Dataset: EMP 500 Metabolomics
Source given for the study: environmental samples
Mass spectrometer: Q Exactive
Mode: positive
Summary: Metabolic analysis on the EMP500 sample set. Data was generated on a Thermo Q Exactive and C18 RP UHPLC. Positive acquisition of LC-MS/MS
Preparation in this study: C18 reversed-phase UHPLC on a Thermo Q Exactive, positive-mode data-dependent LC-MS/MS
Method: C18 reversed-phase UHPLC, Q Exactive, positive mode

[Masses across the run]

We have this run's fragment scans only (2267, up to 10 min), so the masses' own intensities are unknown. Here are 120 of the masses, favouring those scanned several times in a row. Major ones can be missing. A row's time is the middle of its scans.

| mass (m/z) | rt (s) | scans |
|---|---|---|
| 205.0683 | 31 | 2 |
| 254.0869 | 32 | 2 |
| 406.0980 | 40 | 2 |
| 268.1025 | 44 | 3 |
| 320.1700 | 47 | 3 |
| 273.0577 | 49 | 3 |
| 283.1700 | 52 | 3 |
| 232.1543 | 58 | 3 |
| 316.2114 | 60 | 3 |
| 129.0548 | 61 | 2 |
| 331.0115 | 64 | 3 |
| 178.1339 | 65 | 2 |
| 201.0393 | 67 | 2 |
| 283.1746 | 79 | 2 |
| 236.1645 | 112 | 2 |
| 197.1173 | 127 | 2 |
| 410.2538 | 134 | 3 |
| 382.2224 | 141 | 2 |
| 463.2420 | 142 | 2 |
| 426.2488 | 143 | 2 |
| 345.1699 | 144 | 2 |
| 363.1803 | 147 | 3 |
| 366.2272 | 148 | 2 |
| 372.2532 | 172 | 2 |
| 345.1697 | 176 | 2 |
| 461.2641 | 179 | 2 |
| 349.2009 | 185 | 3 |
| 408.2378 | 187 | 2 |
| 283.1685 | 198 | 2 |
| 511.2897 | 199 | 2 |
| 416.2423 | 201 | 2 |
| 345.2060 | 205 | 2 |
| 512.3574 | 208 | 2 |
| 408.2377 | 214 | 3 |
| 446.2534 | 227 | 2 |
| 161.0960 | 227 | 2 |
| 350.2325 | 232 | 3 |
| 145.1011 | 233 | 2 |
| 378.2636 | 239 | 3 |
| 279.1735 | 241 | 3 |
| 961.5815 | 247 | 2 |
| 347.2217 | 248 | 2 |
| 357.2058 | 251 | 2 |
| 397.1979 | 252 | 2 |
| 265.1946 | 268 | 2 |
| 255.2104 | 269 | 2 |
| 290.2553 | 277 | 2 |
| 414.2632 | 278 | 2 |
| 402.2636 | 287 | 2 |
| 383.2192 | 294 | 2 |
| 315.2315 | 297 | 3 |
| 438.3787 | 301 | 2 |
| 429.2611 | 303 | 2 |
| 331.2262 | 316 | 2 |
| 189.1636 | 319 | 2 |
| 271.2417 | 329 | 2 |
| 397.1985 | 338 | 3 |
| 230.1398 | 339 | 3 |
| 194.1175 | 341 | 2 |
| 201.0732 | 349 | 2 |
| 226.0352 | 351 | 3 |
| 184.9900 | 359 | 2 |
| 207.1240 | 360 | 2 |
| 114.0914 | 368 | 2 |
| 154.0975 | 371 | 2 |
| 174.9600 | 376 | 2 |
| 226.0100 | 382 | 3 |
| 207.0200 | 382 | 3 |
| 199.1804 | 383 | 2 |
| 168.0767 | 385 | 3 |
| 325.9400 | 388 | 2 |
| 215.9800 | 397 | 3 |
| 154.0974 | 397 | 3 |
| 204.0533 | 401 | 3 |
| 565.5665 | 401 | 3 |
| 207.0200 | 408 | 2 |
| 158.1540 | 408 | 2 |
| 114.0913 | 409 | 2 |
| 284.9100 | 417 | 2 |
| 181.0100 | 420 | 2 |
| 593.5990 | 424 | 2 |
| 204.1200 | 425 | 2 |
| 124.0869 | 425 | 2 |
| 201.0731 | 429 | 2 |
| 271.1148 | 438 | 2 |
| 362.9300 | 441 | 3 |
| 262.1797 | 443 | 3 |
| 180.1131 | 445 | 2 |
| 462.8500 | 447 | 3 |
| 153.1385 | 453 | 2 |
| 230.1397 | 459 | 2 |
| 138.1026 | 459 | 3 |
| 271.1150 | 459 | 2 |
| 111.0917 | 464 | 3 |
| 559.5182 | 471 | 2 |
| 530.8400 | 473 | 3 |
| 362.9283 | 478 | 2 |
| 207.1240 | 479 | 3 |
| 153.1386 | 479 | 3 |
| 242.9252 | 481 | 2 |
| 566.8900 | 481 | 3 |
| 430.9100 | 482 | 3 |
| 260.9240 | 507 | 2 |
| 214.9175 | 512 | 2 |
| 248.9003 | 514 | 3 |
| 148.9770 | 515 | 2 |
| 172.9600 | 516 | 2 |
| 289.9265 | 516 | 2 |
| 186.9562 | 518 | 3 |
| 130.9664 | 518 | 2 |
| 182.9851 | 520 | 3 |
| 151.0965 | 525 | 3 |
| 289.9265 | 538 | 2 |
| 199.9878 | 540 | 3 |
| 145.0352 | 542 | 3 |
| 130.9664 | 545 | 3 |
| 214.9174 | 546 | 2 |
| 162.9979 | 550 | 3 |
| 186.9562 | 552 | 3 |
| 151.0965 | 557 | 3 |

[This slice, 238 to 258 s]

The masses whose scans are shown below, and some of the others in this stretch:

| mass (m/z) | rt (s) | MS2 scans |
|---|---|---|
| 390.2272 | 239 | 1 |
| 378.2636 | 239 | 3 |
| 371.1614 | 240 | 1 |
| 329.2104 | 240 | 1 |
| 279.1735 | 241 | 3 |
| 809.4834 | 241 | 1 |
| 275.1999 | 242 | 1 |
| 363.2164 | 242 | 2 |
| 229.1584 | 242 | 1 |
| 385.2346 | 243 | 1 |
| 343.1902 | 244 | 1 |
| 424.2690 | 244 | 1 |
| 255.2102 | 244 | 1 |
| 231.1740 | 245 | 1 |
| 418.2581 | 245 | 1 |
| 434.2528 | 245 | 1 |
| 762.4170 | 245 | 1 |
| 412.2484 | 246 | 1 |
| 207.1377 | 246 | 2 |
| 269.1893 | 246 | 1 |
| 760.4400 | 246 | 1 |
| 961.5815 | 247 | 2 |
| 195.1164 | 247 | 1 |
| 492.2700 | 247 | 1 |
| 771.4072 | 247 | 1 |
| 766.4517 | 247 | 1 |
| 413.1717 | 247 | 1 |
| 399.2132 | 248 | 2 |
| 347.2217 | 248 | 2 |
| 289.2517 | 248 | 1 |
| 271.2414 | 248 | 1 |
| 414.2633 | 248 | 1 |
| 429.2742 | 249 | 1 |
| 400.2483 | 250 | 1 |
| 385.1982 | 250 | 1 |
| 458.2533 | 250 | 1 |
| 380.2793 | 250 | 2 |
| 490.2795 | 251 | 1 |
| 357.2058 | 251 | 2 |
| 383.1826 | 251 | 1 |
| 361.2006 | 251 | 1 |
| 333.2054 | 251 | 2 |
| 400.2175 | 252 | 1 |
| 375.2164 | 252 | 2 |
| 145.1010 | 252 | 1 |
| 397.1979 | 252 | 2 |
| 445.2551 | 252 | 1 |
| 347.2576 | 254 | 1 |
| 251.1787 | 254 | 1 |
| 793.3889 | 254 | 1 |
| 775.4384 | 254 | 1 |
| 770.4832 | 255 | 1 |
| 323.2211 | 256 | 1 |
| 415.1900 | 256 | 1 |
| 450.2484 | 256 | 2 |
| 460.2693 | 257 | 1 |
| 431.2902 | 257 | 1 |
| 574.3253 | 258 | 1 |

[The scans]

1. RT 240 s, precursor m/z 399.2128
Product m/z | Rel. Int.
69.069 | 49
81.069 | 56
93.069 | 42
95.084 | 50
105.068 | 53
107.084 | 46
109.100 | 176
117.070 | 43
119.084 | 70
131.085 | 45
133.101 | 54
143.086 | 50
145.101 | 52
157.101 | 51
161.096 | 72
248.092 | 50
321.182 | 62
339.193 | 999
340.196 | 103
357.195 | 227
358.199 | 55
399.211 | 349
C22H32NaO5+; most likely C22H32O5 as [M+Na]+. No structure assigned. Estimated probability 0.93.
Peak formulas, by exact mass:
- m/z 69.069 C5H9+
- m/z 117.070 C9H9+
- m/z 131.085 C10H11+
- m/z 133.101 C10H13+
- m/z 143.086 C11H11+
- m/z 145.101 C11H13+
- m/z 157.101 C12H13+
- m/z 161.096 C11H13O+
- m/z 321.182 C20H26NaO2+ (C2H6O3 lost)
- m/z 339.193 C20H28NaO3+ (C2H4O2 lost)
- m/z 399.211 C22H32NaO5+ precursor

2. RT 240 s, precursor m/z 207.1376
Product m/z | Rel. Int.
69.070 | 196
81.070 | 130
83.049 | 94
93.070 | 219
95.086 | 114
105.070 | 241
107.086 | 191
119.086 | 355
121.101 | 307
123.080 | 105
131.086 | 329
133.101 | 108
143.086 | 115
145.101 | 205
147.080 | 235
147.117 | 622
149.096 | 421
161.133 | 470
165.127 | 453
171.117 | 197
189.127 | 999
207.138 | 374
Composition C13H19O2+; not identified further. Estimated probability 1.00.
Peak formulas, by exact mass:
- m/z 69.070 C5H9+
- m/z 81.070 C6H9+
- m/z 83.049 C5H7O+
- m/z 93.070 C7H9+
- m/z 95.086 C7H11+
- m/z 105.070 C8H9+
- m/z 107.086 C8H11+
- m/z 119.086 C9H11+ (C4H8O2 lost)
- m/z 121.101 C9H13+ (C4H6O2 lost)
- m/z 123.080 C8H11O+ (C5H8O lost)
- m/z 131.086 C10H11+ (C3H8O2 lost)
- m/z 133.101 C10H13+ (C3H6O2 lost)
- m/z 143.086 C11H11+
- m/z 145.101 C11H13+ (C2H6O2 lost)
- m/z 147.080 C10H11O+ (C3H8O lost)
- m/z 147.117 C11H15+ (C2H4O2 lost)
- m/z 149.096 C10H13O+ (C3H6O lost)
- m/z 161.133 C12H17+ (CH2O2 lost)
- m/z 165.127 C11H17O+ (C2H2O lost)
- m/z 171.117 C13H15+ (2 H2O lost)
- m/z 189.127 C13H17O+ (H2O lost)
- m/z 207.138 C13H19O2+ precursor

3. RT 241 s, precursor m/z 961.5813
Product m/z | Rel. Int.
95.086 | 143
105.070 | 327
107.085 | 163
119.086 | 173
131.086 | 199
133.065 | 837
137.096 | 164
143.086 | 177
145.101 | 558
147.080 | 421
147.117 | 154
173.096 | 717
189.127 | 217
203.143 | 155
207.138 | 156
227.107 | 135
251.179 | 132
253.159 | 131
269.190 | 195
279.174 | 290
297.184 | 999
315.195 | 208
By mass alone: 147.117 C11H15+, 145.101 C11H13+, 143.086 C11H11+, 131.086 C10H11+, 119.086 C9H11+, 107.085 C8H11+, 105.070 C8H9+, 95.086 C7H11+.

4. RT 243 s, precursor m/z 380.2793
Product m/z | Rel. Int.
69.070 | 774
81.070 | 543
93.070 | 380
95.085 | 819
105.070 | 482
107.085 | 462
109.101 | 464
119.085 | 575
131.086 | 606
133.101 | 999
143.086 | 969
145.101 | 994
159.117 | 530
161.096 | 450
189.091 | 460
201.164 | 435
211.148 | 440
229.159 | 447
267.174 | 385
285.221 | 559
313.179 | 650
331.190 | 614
C22H38NO4+; most likely C22H34O4 as [M+NH4]+. No structure assigned. Estimated probability 0.94.
Peak formulas, by exact mass:
- m/z 69.070 C5H9+
- m/z 81.070 C6H9+
- m/z 93.070 C7H9+
- m/z 95.085 C7H11+
- m/z 105.070 C8H9+
- m/z 107.085 C8H11+
- m/z 109.101 C8H13+
- m/z 119.085 C9H11+
- m/z 131.086 C10H11+
- m/z 133.101 C10H13+
- m/z 143.086 C11H11+
- m/z 145.101 C11H13+
- m/z 159.117 C12H15+
- m/z 161.096 C11H13O+
- m/z 189.091 C12H13O2+
- m/z 201.164 C15H21+
- m/z 267.174 C19H23O+
- m/z 285.221 C20H29O+

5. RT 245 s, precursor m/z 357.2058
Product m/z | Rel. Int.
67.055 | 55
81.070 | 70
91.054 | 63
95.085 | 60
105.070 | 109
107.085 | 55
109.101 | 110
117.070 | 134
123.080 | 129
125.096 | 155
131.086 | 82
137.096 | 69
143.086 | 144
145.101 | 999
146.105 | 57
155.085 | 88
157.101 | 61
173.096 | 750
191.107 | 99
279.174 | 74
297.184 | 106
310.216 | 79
Composition C22H29O4+; not identified further. Estimated probability 1.00.
Peak formulas, by exact mass:
- m/z 67.055 C5H7+
- m/z 81.070 C6H9+
- m/z 91.054 C7H7+
- m/z 95.085 C7H11+
- m/z 105.070 C8H9+
- m/z 107.085 C8H11+
- m/z 109.101 C8H13+
- m/z 117.070 C9H9+
- m/z 123.080 C8H11O+
- m/z 125.096 C8H13O+
- m/z 131.086 C10H11+
- m/z 137.096 C9H13O+
- m/z 143.086 C11H11+
- m/z 145.101 C11H13+
- m/z 155.085 C12H11+
- m/z 157.101 C12H13+
- m/z 173.096 C12H13O+
- m/z 191.107 C12H15O2+
- m/z 279.174 C20H23O+ (C2H6O3 lost)
- m/z 297.184 C20H25O2+ (C2H4O2 lost)

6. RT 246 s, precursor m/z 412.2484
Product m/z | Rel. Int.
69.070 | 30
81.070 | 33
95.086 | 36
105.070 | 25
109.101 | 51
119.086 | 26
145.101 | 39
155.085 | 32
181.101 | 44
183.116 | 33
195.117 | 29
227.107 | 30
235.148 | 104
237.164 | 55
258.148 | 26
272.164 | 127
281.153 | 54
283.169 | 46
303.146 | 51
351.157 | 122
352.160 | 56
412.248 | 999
Formula candidates: C25H34NO4+, score 0.50. The first would be C25H33NO4 as [M+H]+. Assuming C25H34NO4+: fragments: 283.169 C19H23O2+, 281.153 C19H21O2+, 272.164 C17H22NO2+, 258.148 C16H20NO2+, 237.164 C18H21+, 235.148 C18H19+, 227.107 C15H15O2+, 195.117 C15H15+, 183.116 C14H15+, 181.101 C14H13+, 155.085 C12H11+, 145.101 C11H13+, 119.086 C9H11+, 109.101 C8H13+, 105.070 C8H9+, 95.086 C7H11+, 81.070 C6H9+, 69.070 C5H9+.

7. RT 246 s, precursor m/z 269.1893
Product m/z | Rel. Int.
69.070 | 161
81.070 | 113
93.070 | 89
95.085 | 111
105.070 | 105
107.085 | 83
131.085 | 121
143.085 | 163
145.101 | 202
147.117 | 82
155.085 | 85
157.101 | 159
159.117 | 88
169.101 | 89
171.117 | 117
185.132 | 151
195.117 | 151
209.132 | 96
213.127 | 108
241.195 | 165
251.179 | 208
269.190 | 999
Composition C19H25O+; not identified further. Estimated probability 1.00.
Peak formulas, by exact mass:
- m/z 69.070 C5H9+
- m/z 81.070 C6H9+
- m/z 93.070 C7H9+
- m/z 95.085 C7H11+
- m/z 105.070 C8H9+
- m/z 107.085 C8H11+
- m/z 131.085 C10H11+
- m/z 143.085 C11H11+
- m/z 145.101 C11H13+
- m/z 147.117 C11H15+
- m/z 155.085 C12H11+
- m/z 157.101 C12H13+
- m/z 159.117 C12H15+
- m/z 169.101 C13H13+
- m/z 171.117 C13H15+ (C6H10O lost)
- m/z 185.132 C14H17+ (C5H8O lost)
- m/z 195.117 C15H15+ (C4H10O lost)
- m/z 209.132 C16H17+ (C3H8O lost)
- m/z 213.127 C15H17O+ (C4H8 lost)
- m/z 241.195 C18H25+ (CO lost)
- m/z 251.179 C19H23+ (H2O lost)
- m/z 269.190 C19H25O+ precursor

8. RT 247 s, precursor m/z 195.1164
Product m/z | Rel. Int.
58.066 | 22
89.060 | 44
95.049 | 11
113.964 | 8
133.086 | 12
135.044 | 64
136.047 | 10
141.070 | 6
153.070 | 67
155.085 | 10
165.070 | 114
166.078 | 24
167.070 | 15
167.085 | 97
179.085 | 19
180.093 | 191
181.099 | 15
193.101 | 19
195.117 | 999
Composition C15H15+; not identified further. Possibly formed in the source. Estimated probability 0.99.
Peak formulas, by exact mass:
- m/z 153.070 C12H9+ (C3H6 lost)
- m/z 155.085 C12H11+ (C3H4 lost)
- m/z 165.070 C13H9+ (C2H6 lost)
- m/z 166.078 C13H10+•
- m/z 167.085 C13H11+ (C2H4 lost)
- m/z 179.085 C14H11+ (CH4 lost)
- m/z 180.093 C14H12+•
- m/z 195.117 C15H15+ precursor

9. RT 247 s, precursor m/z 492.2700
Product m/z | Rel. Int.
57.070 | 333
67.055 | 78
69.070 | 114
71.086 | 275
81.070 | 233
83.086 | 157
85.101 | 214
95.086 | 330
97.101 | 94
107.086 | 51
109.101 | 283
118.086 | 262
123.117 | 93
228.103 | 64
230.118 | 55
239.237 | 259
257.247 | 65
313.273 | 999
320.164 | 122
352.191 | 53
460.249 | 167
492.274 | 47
By mass alone: 123.117 C9H15+, 118.086 C5H12NO2+, 109.101 C8H13+, 107.086 C8H11+, 97.101 C7H13+, 95.086 C7H11+, 85.101 C6H13+, 83.086 C6H11+, 81.070 C6H9+, 71.086 C5H11+, 69.070 C5H9+, 67.055 C5H7+, 57.070 C4H9+. Formula candidates: C23H43NO8P+, score 0.19.

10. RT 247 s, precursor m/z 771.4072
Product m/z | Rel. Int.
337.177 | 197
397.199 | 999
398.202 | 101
Composition C44H60NaO10+; not identified further. Estimated probability 0.96.
Peak formulas, by exact mass:
- m/z 337.177 C20H26NaO3+

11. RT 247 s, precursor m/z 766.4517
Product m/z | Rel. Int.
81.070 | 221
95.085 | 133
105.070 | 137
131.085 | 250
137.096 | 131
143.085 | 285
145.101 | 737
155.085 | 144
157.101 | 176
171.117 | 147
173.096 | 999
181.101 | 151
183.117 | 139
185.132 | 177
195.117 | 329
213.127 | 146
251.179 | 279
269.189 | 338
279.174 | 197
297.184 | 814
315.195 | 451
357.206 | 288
C44H64NO10+; most likely C22H30O5 as [2M+NH4]+. No structure assigned. This ion alone may not settle the call. Estimated probability 0.81.
Peak formulas, by exact mass:
- m/z 81.070 C6H9+
- m/z 95.085 C7H11+
- m/z 105.070 C8H9+
- m/z 131.085 C10H11+
- m/z 137.096 C9H13O+
- m/z 143.085 C11H11+
- m/z 145.101 C11H13+
- m/z 155.085 C12H11+
- m/z 157.101 C12H13+
- m/z 171.117 C13H15+
- m/z 173.096 C12H13O+
- m/z 181.101 C14H13+
- m/z 183.117 C14H15+
- m/z 185.132 C14H17+
- m/z 195.117 C15H15+
- m/z 213.127 C15H17O+
- m/z 251.179 C19H23+
- m/z 269.189 C19H25O+
- m/z 279.174 C20H23O+
- m/z 297.184 C20H25O2+
- m/z 315.195 C20H27O3+
- m/z 357.206 C22H29O4+

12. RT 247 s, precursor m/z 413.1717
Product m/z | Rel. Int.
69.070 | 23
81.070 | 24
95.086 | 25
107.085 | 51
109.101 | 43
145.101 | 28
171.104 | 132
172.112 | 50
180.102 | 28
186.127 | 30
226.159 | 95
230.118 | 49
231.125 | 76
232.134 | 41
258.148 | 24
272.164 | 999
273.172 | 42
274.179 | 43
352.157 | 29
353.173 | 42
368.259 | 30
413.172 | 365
Best ion formula, uncertain: C22H30KO5+. This ion alone may not settle the call.

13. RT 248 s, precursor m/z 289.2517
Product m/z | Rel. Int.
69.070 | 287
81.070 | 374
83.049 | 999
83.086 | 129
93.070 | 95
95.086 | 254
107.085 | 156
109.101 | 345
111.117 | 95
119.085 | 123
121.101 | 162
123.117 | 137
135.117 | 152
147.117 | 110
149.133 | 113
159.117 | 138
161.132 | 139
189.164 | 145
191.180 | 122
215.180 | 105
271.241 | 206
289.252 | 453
Composition C20H33O+; not identified further. Estimated probability 1.00.
Peak formulas, by exact mass:
- m/z 69.070 C5H9+
- m/z 81.070 C6H9+
- m/z 83.049 C5H7O+
- m/z 83.086 C6H11+
- m/z 93.070 C7H9+
- m/z 95.086 C7H11+
- m/z 107.085 C8H11+
- m/z 109.101 C8H13+
- m/z 111.117 C8H15+
- m/z 119.085 C9H11+
- m/z 121.101 C9H13+
- m/z 123.117 C9H15+
- m/z 135.117 C10H15+
- m/z 147.117 C11H15+
- m/z 149.133 C11H17+
- m/z 159.117 C12H15+
- m/z 161.132 C12H17+
- m/z 189.164 C14H21+
- m/z 191.180 C14H23+ (C6H10O lost)
- m/z 215.180 C16H23+ (C4H10O lost)
- m/z 271.241 C20H31+ (H2O lost)
- m/z 289.252 C20H33O+ precursor

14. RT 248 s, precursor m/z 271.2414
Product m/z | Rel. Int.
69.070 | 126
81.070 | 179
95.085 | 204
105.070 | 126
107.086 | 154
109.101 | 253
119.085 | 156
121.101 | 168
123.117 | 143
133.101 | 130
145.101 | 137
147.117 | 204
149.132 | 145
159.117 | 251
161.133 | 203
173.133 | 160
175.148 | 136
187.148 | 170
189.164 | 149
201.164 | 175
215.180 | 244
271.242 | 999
Composition C20H31+; not identified further. Estimated probability 1.00.
Peak formulas, by exact mass:
- m/z 69.070 C5H9+
- m/z 81.070 C6H9+
- m/z 95.085 C7H11+
- m/z 105.070 C8H9+
- m/z 107.086 C8H11+
- m/z 109.101 C8H13+
- m/z 119.085 C9H11+
- m/z 121.101 C9H13+
- m/z 123.117 C9H15+
- m/z 133.101 C10H13+
- m/z 145.101 C11H13+
- m/z 147.117 C11H15+
- m/z 149.132 C11H17+
- m/z 159.117 C12H15+
- m/z 161.133 C12H17+
- m/z 173.133 C13H17+ (C7H14 lost)
- m/z 175.148 C13H19+ (C7H12 lost)
- m/z 187.148 C14H19+ (C6H12 lost)
- m/z 189.164 C14H21+ (C6H10 lost)
- m/z 201.164 C15H21+ (C5H10 lost)
- m/z 215.180 C16H23+ (C4H8 lost)
- m/z 271.242 C20H31+ precursor

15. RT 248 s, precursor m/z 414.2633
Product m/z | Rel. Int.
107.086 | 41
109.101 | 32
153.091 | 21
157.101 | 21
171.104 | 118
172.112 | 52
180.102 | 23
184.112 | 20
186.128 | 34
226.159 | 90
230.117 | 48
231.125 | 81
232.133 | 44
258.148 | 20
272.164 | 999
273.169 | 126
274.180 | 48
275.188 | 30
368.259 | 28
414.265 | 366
C25H36NO4+; most likely C25H35NO4 as [M+H]+. No structure assigned. Estimated probability 0.72.
Peak formulas, by exact mass:
- m/z 107.086 C8H11+
- m/z 171.104 C12H13N+•
- m/z 172.112 C12H14N+
- m/z 226.159 C16H20N+
- m/z 230.117 C14H16NO2+
- m/z 232.133 C14H18NO2+
- m/z 272.164 C17H22NO2+
- m/z 274.180 C17H24NO2+
- m/z 414.265 C25H36NO4+ precursor

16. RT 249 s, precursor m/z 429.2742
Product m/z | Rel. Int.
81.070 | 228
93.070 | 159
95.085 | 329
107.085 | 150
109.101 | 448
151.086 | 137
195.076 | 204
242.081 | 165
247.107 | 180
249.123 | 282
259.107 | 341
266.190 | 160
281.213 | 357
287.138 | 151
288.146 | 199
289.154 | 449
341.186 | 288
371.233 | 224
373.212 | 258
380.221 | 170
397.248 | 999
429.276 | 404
C25H37N2O4+; most likely C25H36N2O4 as [M+H]+. No structure assigned. Estimated probability 0.78.
Peak formulas, by exact mass:
- m/z 81.070 C6H9+
- m/z 93.070 C7H9+
- m/z 95.085 C7H11+
- m/z 107.085 C8H11+
- m/z 109.101 C8H13+
- m/z 151.086 C8H11N2O+
- m/z 195.076 C9H11N2O3+
- m/z 242.081 C14H12NO3+
- m/z 247.107 C13H15N2O3+
- m/z 249.123 C13H17N2O3+
- m/z 259.107 C14H15N2O3+
- m/z 266.190 C19H24N+
- m/z 281.213 C20H27N+•
- m/z 287.138 C16H19N2O3+
- m/z 288.146 C16H20N2O3+•
- m/z 289.154 C16H21N2O3+
- m/z 341.186 C20H25N2O3+ (C5H12O lost)
- m/z 371.233 C22H31N2O3+ (C3H6O lost)
- m/z 373.212 C21H29N2O4+ (C4H8 lost)
- m/z 380.221 C24H30NO3+
- m/z 397.248 C24H33N2O3+ (CH4O lost)
- m/z 429.276 C25H37N2O4+ precursor

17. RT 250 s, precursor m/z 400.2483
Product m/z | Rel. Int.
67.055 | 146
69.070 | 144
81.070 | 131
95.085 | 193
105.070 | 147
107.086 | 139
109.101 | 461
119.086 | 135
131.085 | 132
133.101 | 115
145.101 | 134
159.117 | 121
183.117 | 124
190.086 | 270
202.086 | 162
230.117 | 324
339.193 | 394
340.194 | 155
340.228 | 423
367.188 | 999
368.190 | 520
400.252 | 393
C24H34NO4+; most likely C24H33NO4 as [M+H]+. No structure assigned. Estimated probability 0.75.
Possible structures for C24H33NO4 [M+H]+ (probability):
- Spiramine A, C=C1C2CCC3(C4CC5C6(C)CCCC5(C(O4)N4CCOC46)C3C2)C1OC(C)=O (38%)
- C=C1CC23CCC1CC2C12CCCC4(C)C5OCCN5C1OC3C(OC(C)=O)C42 (8%)
- other (54%)
Peak formulas, by exact mass:
- m/z 67.055 C5H7+
- m/z 69.070 C5H9+
- m/z 81.070 C6H9+
- m/z 95.085 C7H11+
- m/z 105.070 C8H9+
- m/z 107.086 C8H11+
- m/z 109.101 C8H13+
- m/z 119.086 C9H11+
- m/z 131.085 C10H11+
- m/z 133.101 C10H13+
- m/z 145.101 C11H13+
- m/z 159.117 C12H15+
- m/z 183.117 C14H15+
- m/z 190.086 C11H12NO2+
- m/z 202.086 C12H12NO2+
- m/z 230.117 C14H16NO2+
- m/z 340.228 C22H30NO2+ (C2H4O2 lost)
- m/z 400.252 C24H34NO4+ precursor

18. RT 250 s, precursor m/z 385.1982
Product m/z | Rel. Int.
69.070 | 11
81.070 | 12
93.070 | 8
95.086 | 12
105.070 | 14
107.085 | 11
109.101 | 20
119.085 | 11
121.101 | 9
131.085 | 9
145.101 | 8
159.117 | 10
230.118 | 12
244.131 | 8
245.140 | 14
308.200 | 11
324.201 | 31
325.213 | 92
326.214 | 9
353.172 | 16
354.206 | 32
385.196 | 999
C21H30NaO5+; most likely C21H30O5 as [M+Na]+. No structure assigned. Estimated probability 0.82.
Peak formulas, by exact mass:
- m/z 69.070 C5H9+
- m/z 81.070 C6H9+
- m/z 93.070 C7H9+
- m/z 95.086 C7H11+
- m/z 105.070 C8H9+
- m/z 107.085 C8H11+
- m/z 109.101 C8H13+
- m/z 119.085 C9H11+
- m/z 121.101 C9H13+
- m/z 131.085 C10H11+
- m/z 145.101 C11H13+
- m/z 159.117 C12H15+
- m/z 308.200 C18H28O4+•
- m/z 353.172 C20H26NaO4+ (CH4O lost)
- m/z 385.196 C21H30NaO5+ precursor

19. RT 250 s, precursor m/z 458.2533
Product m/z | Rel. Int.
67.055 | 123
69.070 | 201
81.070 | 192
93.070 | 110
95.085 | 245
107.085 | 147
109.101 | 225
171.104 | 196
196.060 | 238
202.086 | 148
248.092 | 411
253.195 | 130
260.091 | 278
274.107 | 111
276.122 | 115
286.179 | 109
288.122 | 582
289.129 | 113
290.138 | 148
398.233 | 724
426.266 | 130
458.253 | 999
Best ion formula, uncertain: C26H36NO6+. Estimated probability 0.58.
Peak formulas, by exact mass:
- m/z 67.055 C5H7+
- m/z 69.070 C5H9+
- m/z 81.070 C6H9+
- m/z 93.070 C7H9+
- m/z 95.085 C7H11+
- m/z 107.085 C8H11+
- m/z 109.101 C8H13+
- m/z 171.104 C12H13N+•
- m/z 196.060 C9H10NO4+
- m/z 202.086 C12H12NO2+
- m/z 248.092 C13H14NO4+
- m/z 253.195 C19H25+
- m/z 260.091 C14H14NO4+
- m/z 274.107 C15H16NO4+
- m/z 276.122 C15H18NO4+
- m/z 286.179 C18H24NO2+
- m/z 288.122 C16H18NO4+
- m/z 290.138 C16H20NO4+
- m/z 398.233 C24H32NO4+ (C2H4O2 lost)
- m/z 458.253 C26H36NO6+ precursor

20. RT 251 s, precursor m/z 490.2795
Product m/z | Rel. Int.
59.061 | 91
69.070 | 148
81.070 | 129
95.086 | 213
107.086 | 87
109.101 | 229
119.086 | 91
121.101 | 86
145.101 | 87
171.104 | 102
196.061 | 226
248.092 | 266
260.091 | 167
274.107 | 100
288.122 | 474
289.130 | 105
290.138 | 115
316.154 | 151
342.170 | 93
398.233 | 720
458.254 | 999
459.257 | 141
C27H40NO7+; most likely C27H39NO7 as [M+H]+. No structure assigned. Estimated probability 0.74.
Peak formulas, by exact mass:
- m/z 69.070 C5H9+
- m/z 81.070 C6H9+
- m/z 95.086 C7H11+
- m/z 107.086 C8H11+
- m/z 109.101 C8H13+
- m/z 119.086 C9H11+
- m/z 121.101 C9H13+
- m/z 145.101 C11H13+
- m/z 171.104 C12H13N+•
- m/z 196.061 C9H10NO4+
- m/z 248.092 C13H14NO4+
- m/z 260.091 C14H14NO4+
- m/z 274.107 C15H16NO4+
- m/z 288.122 C16H18NO4+
- m/z 289.130 C13H21O7+
- m/z 290.138 C16H20NO4+
- m/z 316.154 C18H22NO4+
- m/z 342.170 C20H24NO4+
- m/z 398.233 C24H32NO4+ (C3H8O3 lost)
- m/z 458.254 C26H36NO6+ (CH4O lost)

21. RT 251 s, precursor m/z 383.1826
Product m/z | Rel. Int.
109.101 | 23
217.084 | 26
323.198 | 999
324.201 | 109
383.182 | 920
C21H28NaO5+; most likely C21H28O5 as [M+Na]+. No structure assigned. Estimated probability 0.75.
Possible structures for C21H28O5 [M+Na]+ (probability):
- Aldosterone, CC12CCC(=O)C=C1CCC1C2C(O)CC2(C=O)C(C(=O)CO)CCC12 (13%)
- CC1=CC23C(=O)C(C(O)C(C)C4OC(=O)OC42C1)C1C(CC3C)C1(C)C (3%)
- other (84%)

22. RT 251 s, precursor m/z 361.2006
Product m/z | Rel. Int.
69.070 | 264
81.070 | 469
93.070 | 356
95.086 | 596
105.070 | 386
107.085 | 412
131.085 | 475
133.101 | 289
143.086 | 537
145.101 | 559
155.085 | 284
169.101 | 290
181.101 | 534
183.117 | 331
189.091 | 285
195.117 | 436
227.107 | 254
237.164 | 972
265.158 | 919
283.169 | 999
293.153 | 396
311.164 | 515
Elutes with scan 21, and the two masses fit one molecule, C21H28O5, as [M+Na]+ there and [M+H]+ here. So this ion is probably C21H29O5+.
Peak formulas, by exact mass:
- m/z 69.070 C5H9+
- m/z 81.070 C6H9+
- m/z 93.070 C7H9+
- m/z 95.086 C7H11+
- m/z 105.070 C8H9+
- m/z 107.085 C8H11+
- m/z 131.085 C10H11+
- m/z 133.101 C10H13+
- m/z 143.086 C11H11+
- m/z 145.101 C11H13+
- m/z 155.085 C12H11+
- m/z 169.101 C13H13+
- m/z 181.101 C14H13+
- m/z 183.117 C14H15+
- m/z 189.091 C12H13O2+
- m/z 195.117 C15H15+
- m/z 227.107 C15H15O2+
- m/z 237.164 C18H21+
- m/z 265.158 C19H21O+
- m/z 283.169 C19H23O2+ (C2H6O3 lost)
- m/z 293.153 C20H21O2+
- m/z 311.164 C20H23O3+

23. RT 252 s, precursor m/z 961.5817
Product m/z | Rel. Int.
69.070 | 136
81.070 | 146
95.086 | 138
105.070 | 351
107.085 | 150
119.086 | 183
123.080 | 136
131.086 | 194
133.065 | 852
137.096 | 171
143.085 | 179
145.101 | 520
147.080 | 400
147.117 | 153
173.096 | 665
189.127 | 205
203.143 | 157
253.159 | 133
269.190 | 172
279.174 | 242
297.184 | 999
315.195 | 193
By mass alone: 147.117 C11H15+, 145.101 C11H13+, 143.085 C11H11+, 131.086 C10H11+, 119.086 C9H11+, 107.085 C8H11+, 105.070 C8H9+, 95.086 C7H11+, 81.070 C6H9+, 69.070 C5H9+.

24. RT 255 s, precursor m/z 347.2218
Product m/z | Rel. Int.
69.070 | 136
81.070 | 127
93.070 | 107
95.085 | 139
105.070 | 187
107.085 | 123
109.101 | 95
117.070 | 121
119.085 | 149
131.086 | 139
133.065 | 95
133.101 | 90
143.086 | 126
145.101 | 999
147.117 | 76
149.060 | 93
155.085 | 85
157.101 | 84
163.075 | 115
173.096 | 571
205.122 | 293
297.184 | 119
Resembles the [M+H]+ spectrum of 3-HYDROXY-4-(SUCCIN-2-YL)-CARYOLANE delta-LACTONE (CC12CCC3C(CC3(C)C)C3(C1)OC(=O)CC(C(=O)O)C3CC2, m/z 321.2060); the precursor differs by +C2H2. That gives C21H30O4 ([M+H]+). The link is tentative.
Peak formulas, by exact mass:
- m/z 69.070 C5H9+
- m/z 81.070 C6H9+
- m/z 93.070 C7H9+
- m/z 95.085 C7H11+
- m/z 105.070 C8H9+
- m/z 107.085 C8H11+
- m/z 109.101 C8H13+
- m/z 117.070 C9H9+
- m/z 119.085 C9H11+
- m/z 131.086 C10H11+
- m/z 133.065 C9H9O+
- m/z 133.101 C10H13+
- m/z 143.086 C11H11+
- m/z 145.101 C11H13+
- m/z 147.117 C11H15+
- m/z 155.085 C12H11+
- m/z 157.101 C12H13+
- m/z 173.096 C12H13O+

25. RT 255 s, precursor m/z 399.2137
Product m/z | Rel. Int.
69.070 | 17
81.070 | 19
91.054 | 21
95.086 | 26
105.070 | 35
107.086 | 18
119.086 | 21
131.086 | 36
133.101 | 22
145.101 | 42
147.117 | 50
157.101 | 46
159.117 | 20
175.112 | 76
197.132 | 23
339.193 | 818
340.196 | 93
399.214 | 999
Level 3: related to the [M+Na]+ ion of 6-acetyloxy-7-ethenyl-1,4a,7-trimethyl-3,4,4b,5,6,8,10,10a-octahydro-2H-phenanthrene-1-carboxylic acid, C=CC1(C)CC2=CCC3C(C)(C(=O)O)CCCC3(C)C2CC1OC(C)=O, with +O (+15.9949 Da). That gives C22H32O5 ([M+Na]+). Treat the relationship as a lead only.
Peak formulas, by exact mass:
- m/z 81.070 C6H9+
- m/z 91.054 C7H7+
- m/z 95.086 C7H11+
- m/z 105.070 C8H9+
- m/z 107.086 C8H11+
- m/z 119.086 C9H11+
- m/z 131.086 C10H11+
- m/z 133.101 C10H13+
- m/z 145.101 C11H13+
- m/z 147.117 C11H15+
- m/z 157.101 C12H13+
- m/z 159.117 C12H15+
- m/z 175.112 C12H15O+
- m/z 339.193 C20H28NaO3+ (C2H4O2 lost)
- m/z 399.214 C22H32NaO5+ precursor

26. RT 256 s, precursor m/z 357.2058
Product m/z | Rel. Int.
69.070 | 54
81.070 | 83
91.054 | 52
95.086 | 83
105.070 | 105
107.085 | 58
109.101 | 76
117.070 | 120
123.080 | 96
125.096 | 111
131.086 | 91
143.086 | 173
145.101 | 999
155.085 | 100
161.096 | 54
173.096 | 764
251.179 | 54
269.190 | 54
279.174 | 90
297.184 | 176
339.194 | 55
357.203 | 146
Elutes with scan 11, and the two masses fit one molecule, C22H30O5, as [2M+NH4]+ there and [M+H-H2O]+ here. That would make the ion C22H29O4+.
Peak formulas, by exact mass:
- m/z 69.070 C5H9+
- m/z 81.070 C6H9+
- m/z 91.054 C7H7+
- m/z 95.086 C7H11+
- m/z 105.070 C8H9+
- m/z 107.085 C8H11+
- m/z 109.101 C8H13+
- m/z 117.070 C9H9+
- m/z 123.080 C8H11O+
- m/z 125.096 C8H13O+
- m/z 131.086 C10H11+
- m/z 143.086 C11H11+
- m/z 145.101 C11H13+
- m/z 155.085 C12H11+
- m/z 161.096 C11H13O+
- m/z 173.096 C12H13O+
- m/z 251.179 C19H23+
- m/z 269.190 C19H25O+ (C3H4O3 lost)
- m/z 279.174 C20H23O+ (C2H6O3 lost)
- m/z 297.184 C20H25O2+ (C2H4O2 lost)
- m/z 339.194 C22H27O3+ (H2O lost)
- m/z 357.203 C22H29O4+ precursor

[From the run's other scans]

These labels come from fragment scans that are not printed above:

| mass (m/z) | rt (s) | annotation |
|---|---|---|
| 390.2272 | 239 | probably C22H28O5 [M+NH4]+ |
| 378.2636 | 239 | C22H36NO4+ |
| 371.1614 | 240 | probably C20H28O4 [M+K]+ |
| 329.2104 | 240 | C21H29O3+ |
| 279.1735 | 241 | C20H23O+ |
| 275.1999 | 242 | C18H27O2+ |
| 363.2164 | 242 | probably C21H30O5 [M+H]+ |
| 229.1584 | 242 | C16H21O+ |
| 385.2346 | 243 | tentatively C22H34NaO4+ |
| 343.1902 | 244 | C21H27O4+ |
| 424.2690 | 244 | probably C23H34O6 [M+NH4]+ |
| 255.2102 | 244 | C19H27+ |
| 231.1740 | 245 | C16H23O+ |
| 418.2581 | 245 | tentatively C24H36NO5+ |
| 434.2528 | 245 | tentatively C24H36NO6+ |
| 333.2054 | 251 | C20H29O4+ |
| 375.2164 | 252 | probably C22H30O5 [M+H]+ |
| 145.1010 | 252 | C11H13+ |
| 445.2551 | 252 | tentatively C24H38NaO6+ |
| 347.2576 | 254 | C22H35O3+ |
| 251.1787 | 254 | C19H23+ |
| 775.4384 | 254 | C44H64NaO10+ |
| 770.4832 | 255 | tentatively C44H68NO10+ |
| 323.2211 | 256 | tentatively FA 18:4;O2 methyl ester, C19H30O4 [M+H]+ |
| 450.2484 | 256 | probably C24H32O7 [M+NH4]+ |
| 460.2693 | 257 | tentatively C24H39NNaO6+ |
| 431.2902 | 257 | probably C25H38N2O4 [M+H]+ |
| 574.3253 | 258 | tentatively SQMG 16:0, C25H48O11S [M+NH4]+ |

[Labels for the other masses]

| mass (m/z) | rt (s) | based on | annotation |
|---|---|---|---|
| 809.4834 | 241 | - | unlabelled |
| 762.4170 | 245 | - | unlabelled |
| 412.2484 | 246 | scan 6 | unlabelled |
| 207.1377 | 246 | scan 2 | C13H19O2+ |
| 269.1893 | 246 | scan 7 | C19H25O+ |
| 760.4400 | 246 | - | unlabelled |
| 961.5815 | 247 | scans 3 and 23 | unlabelled |
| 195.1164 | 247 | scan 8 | C15H15+ |
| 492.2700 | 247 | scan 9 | unlabelled |
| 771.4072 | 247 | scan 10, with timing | probably [2M+Na]+ of the molecule that gives 375.2164 (C22H30O5) |
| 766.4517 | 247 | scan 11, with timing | probably [2M+NH4]+ of the molecule that gives 375.2164 (C22H30O5) |
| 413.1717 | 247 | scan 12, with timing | probably [M+K]+ of the molecule that gives 375.2164 (C22H30O5) |
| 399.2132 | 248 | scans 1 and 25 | probably C22H32O5 [M+Na]+ |
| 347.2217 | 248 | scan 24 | probably C21H30O4 [M+H]+ |
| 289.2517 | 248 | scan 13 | C20H33O+ |
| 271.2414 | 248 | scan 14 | C20H31+ |
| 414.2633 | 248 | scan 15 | probably C25H35NO4 [M+H]+ |
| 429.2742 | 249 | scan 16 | probably C25H36N2O4 [M+H]+ |
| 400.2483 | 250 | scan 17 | probably C24H33NO4 [M+H]+ |
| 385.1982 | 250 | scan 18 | probably C21H30O5 [M+Na]+ |
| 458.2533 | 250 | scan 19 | tentatively C26H36NO6+ |
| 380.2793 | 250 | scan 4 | probably C22H34O4 [M+NH4]+ |
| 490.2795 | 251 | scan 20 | probably C27H39NO7 [M+H]+ |
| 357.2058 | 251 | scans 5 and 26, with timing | probably [M+H-H2O]+ of the molecule that gives 375.2164 (C22H30O5) |
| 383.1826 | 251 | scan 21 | probably C21H28O5 [M+Na]+ |
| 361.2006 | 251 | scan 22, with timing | probably [M+H]+ of the molecule that gives 383.1826 (C21H28O5) |
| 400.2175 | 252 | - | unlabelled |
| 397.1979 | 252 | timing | probably [M+Na]+ of the molecule that gives 375.2164 (C22H30O5) |
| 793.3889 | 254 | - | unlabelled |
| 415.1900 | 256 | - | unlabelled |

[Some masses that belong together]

- At 251 s, 2 masses probably come from one molecule, C21H28O5: 383.1826 [M+Na]+ and 361.2006 [M+H]+.
- At 252 s, 6 masses probably come from one molecule, C22H30O5: 375.2164 [M+H]+, 397.1979 [M+Na]+, 413.1717 [M+K]+, 357.2058 [M+H-H2O]+, 771.4072 [2M+Na]+ and 766.4517 [2M+NH4]+.